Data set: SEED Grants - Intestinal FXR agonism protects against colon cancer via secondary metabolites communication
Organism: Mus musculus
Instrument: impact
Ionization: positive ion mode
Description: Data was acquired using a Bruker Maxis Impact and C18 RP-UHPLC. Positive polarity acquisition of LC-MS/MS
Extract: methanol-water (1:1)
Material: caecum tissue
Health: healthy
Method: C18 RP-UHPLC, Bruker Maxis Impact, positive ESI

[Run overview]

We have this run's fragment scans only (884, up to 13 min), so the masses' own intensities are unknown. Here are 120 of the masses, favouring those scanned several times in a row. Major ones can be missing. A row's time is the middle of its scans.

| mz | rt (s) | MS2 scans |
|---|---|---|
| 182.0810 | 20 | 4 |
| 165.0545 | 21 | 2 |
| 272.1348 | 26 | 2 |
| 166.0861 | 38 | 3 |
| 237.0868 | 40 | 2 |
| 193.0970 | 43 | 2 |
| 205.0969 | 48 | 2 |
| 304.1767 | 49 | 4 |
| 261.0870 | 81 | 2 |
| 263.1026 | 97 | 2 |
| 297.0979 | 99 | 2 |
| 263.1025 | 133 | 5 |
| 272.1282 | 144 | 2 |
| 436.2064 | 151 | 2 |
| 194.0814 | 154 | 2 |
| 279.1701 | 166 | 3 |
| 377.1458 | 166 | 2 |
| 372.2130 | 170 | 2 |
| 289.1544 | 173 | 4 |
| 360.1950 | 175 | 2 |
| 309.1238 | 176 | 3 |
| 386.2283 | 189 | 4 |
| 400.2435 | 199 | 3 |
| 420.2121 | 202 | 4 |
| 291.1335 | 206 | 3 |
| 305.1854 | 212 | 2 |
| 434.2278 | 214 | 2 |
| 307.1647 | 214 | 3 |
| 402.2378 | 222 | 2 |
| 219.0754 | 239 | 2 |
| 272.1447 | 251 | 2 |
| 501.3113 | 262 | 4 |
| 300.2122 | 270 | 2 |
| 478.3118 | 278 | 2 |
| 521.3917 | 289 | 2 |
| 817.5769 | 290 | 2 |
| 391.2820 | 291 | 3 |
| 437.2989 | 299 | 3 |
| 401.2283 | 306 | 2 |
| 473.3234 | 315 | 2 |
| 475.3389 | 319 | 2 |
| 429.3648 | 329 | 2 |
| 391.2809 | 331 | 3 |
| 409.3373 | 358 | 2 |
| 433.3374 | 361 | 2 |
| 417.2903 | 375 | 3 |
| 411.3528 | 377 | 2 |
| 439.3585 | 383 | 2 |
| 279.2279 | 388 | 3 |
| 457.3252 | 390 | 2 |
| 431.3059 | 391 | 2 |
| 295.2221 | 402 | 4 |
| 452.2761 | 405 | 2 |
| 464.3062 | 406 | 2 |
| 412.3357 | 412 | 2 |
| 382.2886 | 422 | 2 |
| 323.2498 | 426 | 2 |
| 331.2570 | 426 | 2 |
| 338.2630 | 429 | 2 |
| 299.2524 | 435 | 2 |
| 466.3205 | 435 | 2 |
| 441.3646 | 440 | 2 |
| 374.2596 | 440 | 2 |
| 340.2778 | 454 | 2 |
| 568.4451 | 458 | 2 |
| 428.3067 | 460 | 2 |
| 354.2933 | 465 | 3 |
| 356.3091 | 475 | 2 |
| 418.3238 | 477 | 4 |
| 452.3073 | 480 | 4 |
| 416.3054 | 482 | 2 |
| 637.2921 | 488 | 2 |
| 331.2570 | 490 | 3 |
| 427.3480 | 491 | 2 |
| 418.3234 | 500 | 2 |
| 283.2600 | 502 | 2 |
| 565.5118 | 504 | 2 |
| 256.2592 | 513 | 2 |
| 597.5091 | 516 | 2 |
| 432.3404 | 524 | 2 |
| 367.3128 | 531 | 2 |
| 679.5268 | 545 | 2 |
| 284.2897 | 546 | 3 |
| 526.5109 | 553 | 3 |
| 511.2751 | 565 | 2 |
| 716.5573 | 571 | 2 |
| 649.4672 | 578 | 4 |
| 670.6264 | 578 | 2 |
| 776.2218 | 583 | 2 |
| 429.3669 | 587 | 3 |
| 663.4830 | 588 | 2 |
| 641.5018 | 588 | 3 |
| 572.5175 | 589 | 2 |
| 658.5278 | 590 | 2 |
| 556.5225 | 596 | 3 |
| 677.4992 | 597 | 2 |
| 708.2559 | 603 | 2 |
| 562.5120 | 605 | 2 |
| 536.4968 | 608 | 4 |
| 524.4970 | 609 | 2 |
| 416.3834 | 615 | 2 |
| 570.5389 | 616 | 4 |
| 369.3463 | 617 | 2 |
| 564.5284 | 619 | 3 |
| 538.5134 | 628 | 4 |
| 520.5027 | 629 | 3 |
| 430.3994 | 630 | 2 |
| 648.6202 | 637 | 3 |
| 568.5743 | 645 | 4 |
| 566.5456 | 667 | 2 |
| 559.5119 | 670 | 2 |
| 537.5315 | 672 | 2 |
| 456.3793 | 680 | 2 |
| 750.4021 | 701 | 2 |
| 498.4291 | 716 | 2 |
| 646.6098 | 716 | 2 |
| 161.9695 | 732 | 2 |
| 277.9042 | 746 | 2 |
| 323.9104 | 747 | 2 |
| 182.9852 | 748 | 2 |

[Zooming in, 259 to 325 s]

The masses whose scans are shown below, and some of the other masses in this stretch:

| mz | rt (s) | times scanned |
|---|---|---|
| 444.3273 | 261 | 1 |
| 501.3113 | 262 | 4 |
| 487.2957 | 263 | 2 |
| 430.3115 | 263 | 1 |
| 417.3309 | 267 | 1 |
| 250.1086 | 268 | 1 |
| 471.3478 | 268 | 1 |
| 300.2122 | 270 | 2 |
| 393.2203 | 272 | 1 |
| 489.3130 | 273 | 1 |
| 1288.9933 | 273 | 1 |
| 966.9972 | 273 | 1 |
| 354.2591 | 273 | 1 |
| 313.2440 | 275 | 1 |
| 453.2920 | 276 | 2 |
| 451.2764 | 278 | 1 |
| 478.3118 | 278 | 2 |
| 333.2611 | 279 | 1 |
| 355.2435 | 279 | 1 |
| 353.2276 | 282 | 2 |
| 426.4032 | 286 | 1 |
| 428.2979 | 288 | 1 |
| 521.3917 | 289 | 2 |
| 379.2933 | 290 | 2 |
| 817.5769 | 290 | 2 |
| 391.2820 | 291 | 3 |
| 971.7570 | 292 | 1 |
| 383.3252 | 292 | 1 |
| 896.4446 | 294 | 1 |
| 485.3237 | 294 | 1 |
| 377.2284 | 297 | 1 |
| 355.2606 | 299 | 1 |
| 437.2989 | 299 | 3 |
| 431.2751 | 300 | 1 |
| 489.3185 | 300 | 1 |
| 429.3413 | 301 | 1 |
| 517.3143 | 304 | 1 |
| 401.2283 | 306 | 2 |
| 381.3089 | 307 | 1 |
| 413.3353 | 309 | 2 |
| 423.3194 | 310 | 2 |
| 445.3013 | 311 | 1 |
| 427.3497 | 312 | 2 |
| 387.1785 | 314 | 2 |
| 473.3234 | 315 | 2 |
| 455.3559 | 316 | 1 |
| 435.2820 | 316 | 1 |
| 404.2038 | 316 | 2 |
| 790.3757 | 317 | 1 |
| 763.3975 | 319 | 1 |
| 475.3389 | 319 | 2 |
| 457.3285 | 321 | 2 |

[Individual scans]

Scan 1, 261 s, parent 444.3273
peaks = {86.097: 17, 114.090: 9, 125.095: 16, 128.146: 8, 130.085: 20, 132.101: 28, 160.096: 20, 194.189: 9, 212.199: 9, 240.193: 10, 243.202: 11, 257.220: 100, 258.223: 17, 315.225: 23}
Low-mass fragments fit 86.097 C5H12N+.

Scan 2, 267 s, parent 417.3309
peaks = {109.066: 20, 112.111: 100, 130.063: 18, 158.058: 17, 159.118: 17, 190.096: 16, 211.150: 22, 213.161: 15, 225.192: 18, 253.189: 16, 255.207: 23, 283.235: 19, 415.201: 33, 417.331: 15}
Low-mass fragments fit 112.111 C7H14N+.

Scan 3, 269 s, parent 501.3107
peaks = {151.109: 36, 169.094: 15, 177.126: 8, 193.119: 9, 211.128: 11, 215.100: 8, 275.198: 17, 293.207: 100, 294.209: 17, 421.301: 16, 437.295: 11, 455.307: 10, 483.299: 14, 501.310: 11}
Mass differences fit H2O to 483.299, CH2O2 + H2O to 437.295.

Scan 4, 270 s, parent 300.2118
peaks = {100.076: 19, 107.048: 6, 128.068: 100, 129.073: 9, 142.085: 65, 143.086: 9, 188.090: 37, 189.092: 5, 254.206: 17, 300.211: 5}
Mass differences fit CH2O2 to 254.206. Low-mass fragments fit 100.076 C5H10NO+.

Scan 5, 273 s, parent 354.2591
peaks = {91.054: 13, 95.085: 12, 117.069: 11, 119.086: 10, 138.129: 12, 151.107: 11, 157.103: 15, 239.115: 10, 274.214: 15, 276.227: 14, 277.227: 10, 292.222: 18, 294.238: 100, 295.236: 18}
Mass differences fit C2H4O2 to 294.238. Low-mass fragments fit 117.069 C9H9+, 95.085 C7H11+, 91.054 C7H7+.

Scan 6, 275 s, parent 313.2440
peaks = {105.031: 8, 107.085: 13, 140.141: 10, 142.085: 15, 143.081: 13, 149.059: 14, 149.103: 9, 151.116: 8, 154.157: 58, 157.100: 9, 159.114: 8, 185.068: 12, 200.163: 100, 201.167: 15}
Low-mass fragments fit 107.085 C8H11+.

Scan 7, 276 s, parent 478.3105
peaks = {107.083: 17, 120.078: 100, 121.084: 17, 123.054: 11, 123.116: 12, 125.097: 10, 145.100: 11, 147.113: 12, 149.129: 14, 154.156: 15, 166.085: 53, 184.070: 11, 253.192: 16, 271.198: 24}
Low-mass fragments fit 147.113 C6H15N2O2+, 125.097 C8H13O+, 123.116 C9H15+.

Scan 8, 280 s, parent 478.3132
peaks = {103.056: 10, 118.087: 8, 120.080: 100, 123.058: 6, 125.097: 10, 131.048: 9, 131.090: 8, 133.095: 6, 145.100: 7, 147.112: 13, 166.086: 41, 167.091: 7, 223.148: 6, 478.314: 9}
Low-mass fragments fit 147.112 C6H15N2O2+, 145.100 C11H13+, 125.097 C8H13O+, 120.080 C8H10N+, 118.087 C5H12NO2+.

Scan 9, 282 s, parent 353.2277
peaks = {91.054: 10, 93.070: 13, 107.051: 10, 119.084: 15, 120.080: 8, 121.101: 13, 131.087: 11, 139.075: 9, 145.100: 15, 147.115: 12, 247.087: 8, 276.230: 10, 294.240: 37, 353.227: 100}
Low-mass fragments fit 121.101 C9H13+, 120.080 C8H10N+, 93.070 C7H9+, 91.054 C7H7+.

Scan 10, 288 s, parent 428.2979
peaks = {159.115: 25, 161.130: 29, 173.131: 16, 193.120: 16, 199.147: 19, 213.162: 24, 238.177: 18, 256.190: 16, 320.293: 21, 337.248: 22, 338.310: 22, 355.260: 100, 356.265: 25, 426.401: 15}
No confident match or formula.

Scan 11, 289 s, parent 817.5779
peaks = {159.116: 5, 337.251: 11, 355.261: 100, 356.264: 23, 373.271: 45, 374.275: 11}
Best ion formula, uncertain: C48H81O10+.
Peak formulas, by exact mass:
355.261 = C24H35O2+
337.251 = C24H33O+
159.116 = C12H15+

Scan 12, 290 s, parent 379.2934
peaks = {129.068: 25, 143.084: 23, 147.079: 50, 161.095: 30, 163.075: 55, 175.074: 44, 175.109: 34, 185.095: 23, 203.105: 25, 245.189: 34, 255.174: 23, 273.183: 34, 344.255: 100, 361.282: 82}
Best ion formula, uncertain: C22H39N2O3+. This scan alone may not settle the call.

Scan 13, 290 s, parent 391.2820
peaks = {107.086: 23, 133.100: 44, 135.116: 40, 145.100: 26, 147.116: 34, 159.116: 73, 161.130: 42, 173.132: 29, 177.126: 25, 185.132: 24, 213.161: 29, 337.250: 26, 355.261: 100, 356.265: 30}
Ion C24H39O4+, likely [M+H]+ of C24H38O4; structure open. Class: Steroids and steroid derivatives.
Peak formulas, by exact mass:
185.132 = C14H17+
177.126 = C12H17O+
173.132 = C13H17+
159.116 = C12H15+
147.116 = C11H15+
145.100 = C11H13+
135.116 = C10H15+
133.100 = C10H13+
107.086 = C8H11+
Possible structures (probability):
CC(CCC(=O)O)C1CCC2C3CC(=O)C4CC(O)CCC4(C)C3CCC12C as [M+H]+, p=0.16
3beta,7beta-Dihydroxychol-5-en-24-oic Acid, CC(CCC(=O)O)C1CCC2C3C(O)C=C4CC(O)CCC4(C)C3CCC12C as [M+H]+, p=0.06
Muricholic acid, CC(CCC(=O)O)C1CCC2C3C(O)C(O)C4CC(O)CCC4(C)C3CCC12C as [M+H-H2O]+, p=0.04
12alpha-hydroxy-3-oxo-5beta-cholan-24-oate, CC(CCC(=O)O)C1CCC2C3CCC4CC(=O)CCC4(C)C3CC(O)C12C as [M+H]+, p=0.04
none of these, p=0.70

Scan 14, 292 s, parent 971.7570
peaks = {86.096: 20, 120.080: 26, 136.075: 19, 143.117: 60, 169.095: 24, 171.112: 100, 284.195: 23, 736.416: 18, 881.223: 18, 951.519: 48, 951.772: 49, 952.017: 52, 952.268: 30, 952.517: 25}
Low-mass fragments fit 120.080 C8H10N+, 86.096 C5H12N+.

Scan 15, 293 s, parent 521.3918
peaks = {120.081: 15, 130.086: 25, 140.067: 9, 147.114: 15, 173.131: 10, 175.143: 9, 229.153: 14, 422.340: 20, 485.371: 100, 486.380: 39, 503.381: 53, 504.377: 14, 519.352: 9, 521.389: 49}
Best ion formula, uncertain: C30H53N2O5+. Class: Steroids and steroid derivatives.
Peak formulas, by exact mass:
521.389 = precursor
503.381 = C30H51N2O4+
486.380 = C30H50N2O3+•
485.371 = C30H49N2O3+
422.340 = C29H44NO+
229.153 = C11H21N2O3+
175.143 = C8H19N2O2+
173.131 = C13H17+
130.086 = C6H12NO2+
120.081 = C8H10N+
Possible structures for C30H52N2O5 [M+H]+ (probability):
Lys-CDCA, CC(CCC(=O)NC(CCCCN)C(=O)O)C1CCC2C3C(O)CC4CC(O)CCC4(C)C3CCC12C, p=0.07
CC(CCC(=O)NCCCCC(N)C(=O)O)C1CCC2C3C(O)CC4CC(O)CCC4(C)C3CCC12C (in silico), p=0.04
none of these, p=0.89

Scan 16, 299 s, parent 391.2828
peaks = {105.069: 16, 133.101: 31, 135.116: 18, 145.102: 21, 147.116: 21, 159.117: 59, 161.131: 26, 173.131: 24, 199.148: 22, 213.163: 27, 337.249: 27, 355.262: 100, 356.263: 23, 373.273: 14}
Ion C24H39O4+, likely [M+H]+ of C24H38O4; structure open. Class: Steroids and steroid derivatives.
Peak formulas, by exact mass:
373.273 = C24H37O3+
355.262 = C24H35O2+
213.163 = C16H21+
199.148 = C15H19+
173.131 = C13H17+
159.117 = C12H15+
147.116 = C11H15+
145.102 = C11H13+
135.116 = C10H15+
133.101 = C10H13+
105.069 = C8H9+
Possible structures (probability):
CC(CCC(=O)O)C1CCC2C3CC(=O)C4CC(O)CCC4(C)C3CCC12C as [M+H]+, p=0.16
3beta,7beta-Dihydroxychol-5-en-24-oic Acid, CC(CCC(=O)O)C1CCC2C3C(O)C=C4CC(O)CCC4(C)C3CCC12C as [M+H]+, p=0.06
Muricholic acid, CC(CCC(=O)O)C1CCC2C3C(O)C(O)C4CC(O)CCC4(C)C3CCC12C as [M+H-H2O]+, p=0.04
12alpha-hydroxy-3-oxo-5beta-cholan-24-oate, CC(CCC(=O)O)C1CCC2C3CCC4CC(=O)CCC4(C)C3CC(O)C12C as [M+H]+, p=0.04
none of these, p=0.70

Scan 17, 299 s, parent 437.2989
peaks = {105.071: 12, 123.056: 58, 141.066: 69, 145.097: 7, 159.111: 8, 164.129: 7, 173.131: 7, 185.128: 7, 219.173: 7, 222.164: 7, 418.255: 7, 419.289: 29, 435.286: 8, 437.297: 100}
Mass differences fit H2O to 419.289. Low-mass fragments fit 145.097 C6H13N2O2+.

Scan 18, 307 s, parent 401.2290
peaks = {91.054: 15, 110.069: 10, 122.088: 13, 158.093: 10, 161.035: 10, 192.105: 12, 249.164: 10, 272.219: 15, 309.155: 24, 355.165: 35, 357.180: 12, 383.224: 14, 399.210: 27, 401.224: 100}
Low-mass fragments fit 91.054 C7H7+.

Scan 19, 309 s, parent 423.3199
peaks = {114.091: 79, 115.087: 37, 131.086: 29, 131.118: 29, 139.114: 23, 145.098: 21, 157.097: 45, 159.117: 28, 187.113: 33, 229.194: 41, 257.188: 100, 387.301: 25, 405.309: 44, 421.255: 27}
Mass differences fit H2O to 405.309. Low-mass fragments fit 159.117 C12H15+, 131.118 C6H15N2O+, 131.086 C10H11+, 115.087 C5H11N2O+.

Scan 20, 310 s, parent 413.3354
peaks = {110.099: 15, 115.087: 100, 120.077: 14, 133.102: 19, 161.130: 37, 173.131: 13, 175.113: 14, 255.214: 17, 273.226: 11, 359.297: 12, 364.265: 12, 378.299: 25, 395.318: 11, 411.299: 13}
Best ion formula, uncertain: C23H45N2O4+. This scan alone may not settle the call.

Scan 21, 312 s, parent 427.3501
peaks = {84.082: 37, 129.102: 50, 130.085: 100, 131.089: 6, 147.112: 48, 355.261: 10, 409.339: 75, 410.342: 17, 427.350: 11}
Mass differences fit H2O to 409.339. Low-mass fragments fit 147.112 C6H15N2O2+, 129.102 C6H13N2O+.

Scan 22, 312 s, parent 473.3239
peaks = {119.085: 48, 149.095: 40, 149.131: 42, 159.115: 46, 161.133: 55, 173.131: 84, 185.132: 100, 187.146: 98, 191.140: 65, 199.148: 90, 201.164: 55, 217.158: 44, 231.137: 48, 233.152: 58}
Ion C29H45O5+, likely [M+H]+ of C29H44O5; structure open.

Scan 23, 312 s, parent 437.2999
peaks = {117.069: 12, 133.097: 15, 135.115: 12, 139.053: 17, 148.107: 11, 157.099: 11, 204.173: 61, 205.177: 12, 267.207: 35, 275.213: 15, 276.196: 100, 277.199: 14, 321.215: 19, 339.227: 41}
Low-mass fragments fit 148.107 C5H14N3O2+, 133.097 C5H13N2O2+, 117.069 C9H9+.

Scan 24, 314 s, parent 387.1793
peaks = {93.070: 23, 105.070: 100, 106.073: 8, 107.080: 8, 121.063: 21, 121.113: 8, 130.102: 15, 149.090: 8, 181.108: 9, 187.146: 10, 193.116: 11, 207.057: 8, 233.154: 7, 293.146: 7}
[M+H]+ of C22H26O6; a weak lead is Cc1ccc(C2OC3COC(c4ccc(C)cc4)OC3C(C(O)CO)O2)cc1 or something close to it.
Peak formulas, by exact mass:
233.154 = C15H21O2+
105.070 = C8H9+
93.070 = C7H9+
Possible structures for C22H26O6 [M+H]+ (probability):
Cc1ccc(C2OC3COC(c4ccc(C)cc4)OC3C(C(O)CO)O2)cc1, p=0.40
Cc1cccc(C2OC3COC(c4cccc(C)c4)OC3C(C(O)CO)O2)c1, p=0.09
Cc1ccc(C2OC3COC(c4ccccc4C)OC3C(C(O)CO)O2)cc1, p=0.08
Cc1ccccc1C1OC2COC(c3ccccc3C)OC2C(C(O)CO)O1, p=0.04
none of these, p=0.39

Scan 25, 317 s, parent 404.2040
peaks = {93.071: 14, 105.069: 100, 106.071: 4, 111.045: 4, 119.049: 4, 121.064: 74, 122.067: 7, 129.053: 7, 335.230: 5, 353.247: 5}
Elutes with scan 24, and together they fit one molecule, C22H26O6, as [M+H]+ there and [M+NH4]+ here. The ion is then C22H30NO6+.
Peak formulas, by exact mass:
121.064 = C8H9O+
119.049 = C8H7O+
105.069 = C8H9+
Possible structures for C22H26O6 [M+NH4]+ (probability):
Cc1ccc(C2OC3COC(c4ccc(C)cc4)OC3C(C(O)CO)O2)cc1, p=0.46
Cc1ccc(C2OCC(C(O)C(O)C3COC(c4ccc(C)cc4)O3)O2)cc1, p=0.08
Cc1ccccc1C1OC2COC(c3ccccc3C)OC2C(C(O)CO)O1, p=0.05
Cc1ccc(C2OCC(C3OC(c4ccc(C)cc4)OC3C(O)CO)O2)cc1, p=0.05
none of these, p=0.36

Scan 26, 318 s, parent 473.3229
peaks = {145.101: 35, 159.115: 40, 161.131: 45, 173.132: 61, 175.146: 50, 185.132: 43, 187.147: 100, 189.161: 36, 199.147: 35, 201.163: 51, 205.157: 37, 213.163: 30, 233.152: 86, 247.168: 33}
Composition C29H45O5+; not identified further. This scan alone may not settle the call.

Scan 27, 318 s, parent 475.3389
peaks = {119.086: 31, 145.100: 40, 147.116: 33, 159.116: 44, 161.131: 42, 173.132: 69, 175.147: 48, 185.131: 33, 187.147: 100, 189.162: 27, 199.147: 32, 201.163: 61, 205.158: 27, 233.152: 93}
Ion C29H47O5+, likely [M+H]+ of C29H46O5; structure open. Class: Prenol lipids.
Peak formulas, by exact mass:
205.158 = C14H21O+
201.163 = C15H21+
199.147 = C15H19+
187.147 = C14H19+
185.131 = C14H17+
173.132 = C13H17+
159.116 = C12H15+
147.116 = C11H15+
119.086 = C9H11+

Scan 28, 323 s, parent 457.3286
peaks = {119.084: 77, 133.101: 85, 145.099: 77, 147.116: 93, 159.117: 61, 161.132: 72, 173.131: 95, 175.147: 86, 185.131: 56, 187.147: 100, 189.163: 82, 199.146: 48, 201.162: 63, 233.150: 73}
Elutes with scan 27, and the two masses fit one molecule, C29H46O5, as [M+H]+ there and [M+H-H2O]+ here. So this ion is probably C29H45O4+.
Peak formulas, by exact mass:
189.163 = C14H21+
175.147 = C13H19+
161.132 = C12H17+
159.117 = C12H15+
147.116 = C11H15+
133.101 = C10H13+
119.084 = C9H11+
Possible structures for C29H44O4 [M+H]+ (probability):
30-Norhederagenin, C=C1CCC2(C(=O)O)CCC3(C)C(=CCC4C5(C)CCC(O)C(C)(CO)C5CCC43C)C2C1, p=0.17
none of these, p=0.83

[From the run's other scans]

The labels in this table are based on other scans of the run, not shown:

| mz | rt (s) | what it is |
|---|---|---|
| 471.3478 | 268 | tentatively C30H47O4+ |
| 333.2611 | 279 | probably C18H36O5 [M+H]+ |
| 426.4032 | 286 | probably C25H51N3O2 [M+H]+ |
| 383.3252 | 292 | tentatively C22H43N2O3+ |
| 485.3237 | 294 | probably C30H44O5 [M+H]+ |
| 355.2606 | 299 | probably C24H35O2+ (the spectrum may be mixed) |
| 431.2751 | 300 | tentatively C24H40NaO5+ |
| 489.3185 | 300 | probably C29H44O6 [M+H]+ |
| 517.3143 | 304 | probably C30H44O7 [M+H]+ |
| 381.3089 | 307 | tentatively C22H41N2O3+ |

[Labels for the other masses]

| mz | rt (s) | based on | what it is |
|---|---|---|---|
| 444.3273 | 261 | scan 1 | unknown |
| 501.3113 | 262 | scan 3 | unknown |
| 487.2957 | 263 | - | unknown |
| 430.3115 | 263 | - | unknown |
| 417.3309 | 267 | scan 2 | unknown |
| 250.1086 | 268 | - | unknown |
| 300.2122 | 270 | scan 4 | unknown |
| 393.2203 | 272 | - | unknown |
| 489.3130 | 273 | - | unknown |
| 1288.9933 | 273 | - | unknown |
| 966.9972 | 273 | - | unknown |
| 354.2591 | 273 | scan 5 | unknown |
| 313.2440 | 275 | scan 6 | unknown |
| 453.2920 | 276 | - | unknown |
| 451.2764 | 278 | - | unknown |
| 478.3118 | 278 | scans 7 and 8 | unknown |
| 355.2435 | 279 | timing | probably [M+Na]+ of the molecule that gives 333.2611 (C18H36O5) |
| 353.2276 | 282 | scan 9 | unknown |
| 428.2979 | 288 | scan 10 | unknown |
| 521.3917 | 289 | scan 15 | tentatively C30H53N2O5+ |
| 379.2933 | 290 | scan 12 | tentatively C22H39N2O3+ |
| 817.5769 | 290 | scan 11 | tentatively C48H81O10+ |
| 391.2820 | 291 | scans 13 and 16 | probably C24H38O4 [M+H]+ |
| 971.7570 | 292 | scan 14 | unknown |
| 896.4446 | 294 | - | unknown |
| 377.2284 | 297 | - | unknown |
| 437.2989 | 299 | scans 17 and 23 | unknown |
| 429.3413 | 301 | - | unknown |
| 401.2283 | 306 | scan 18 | unknown |
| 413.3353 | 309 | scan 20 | tentatively C23H45N2O4+ |
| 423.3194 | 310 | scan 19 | unknown |
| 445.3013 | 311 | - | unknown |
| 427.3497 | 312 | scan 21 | unknown |
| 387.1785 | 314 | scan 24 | tentatively Cc1ccc(C2OC3COC(c4ccc(C)cc4)OC3C(C(O)CO)O2)cc1 or an isomer, C22H26O6 [M+H]+ |
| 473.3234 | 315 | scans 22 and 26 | probably C29H44O5 [M+H]+ |
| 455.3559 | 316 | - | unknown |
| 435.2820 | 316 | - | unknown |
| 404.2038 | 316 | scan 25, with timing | probably [M+NH4]+ of the molecule that gives 387.1785 (C22H26O6) |
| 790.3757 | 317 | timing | probably [2M+NH4]+ of the molecule that gives 387.1785 (C22H26O6) |
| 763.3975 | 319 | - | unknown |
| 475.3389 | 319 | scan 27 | probably C29H46O5 [M+H]+ |
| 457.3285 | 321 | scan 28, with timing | probably [M+H-H2O]+ of the molecule that gives 475.3389 (C29H46O5) |

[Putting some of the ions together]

- At 279 s, 2 masses probably come from one molecule, C18H36O5: 333.2611 [M+H]+ and 355.2435 [M+Na]+.
- At 314 s, 3 masses probably come from one molecule, tentatively Cc1ccc(C2OC3COC(c4ccc(C)cc4)OC3C(C(O)CO)O2)cc1 or an isomer (C22H26O6): 387.1785 [M+H]+, 404.2038 [M+NH4]+ and 790.3757 [2M+NH4]+.
- At 319 s, 2 masses probably come from one molecule, C29H46O5: 475.3389 [M+H]+ and 457.3285 [M+H-H2O]+.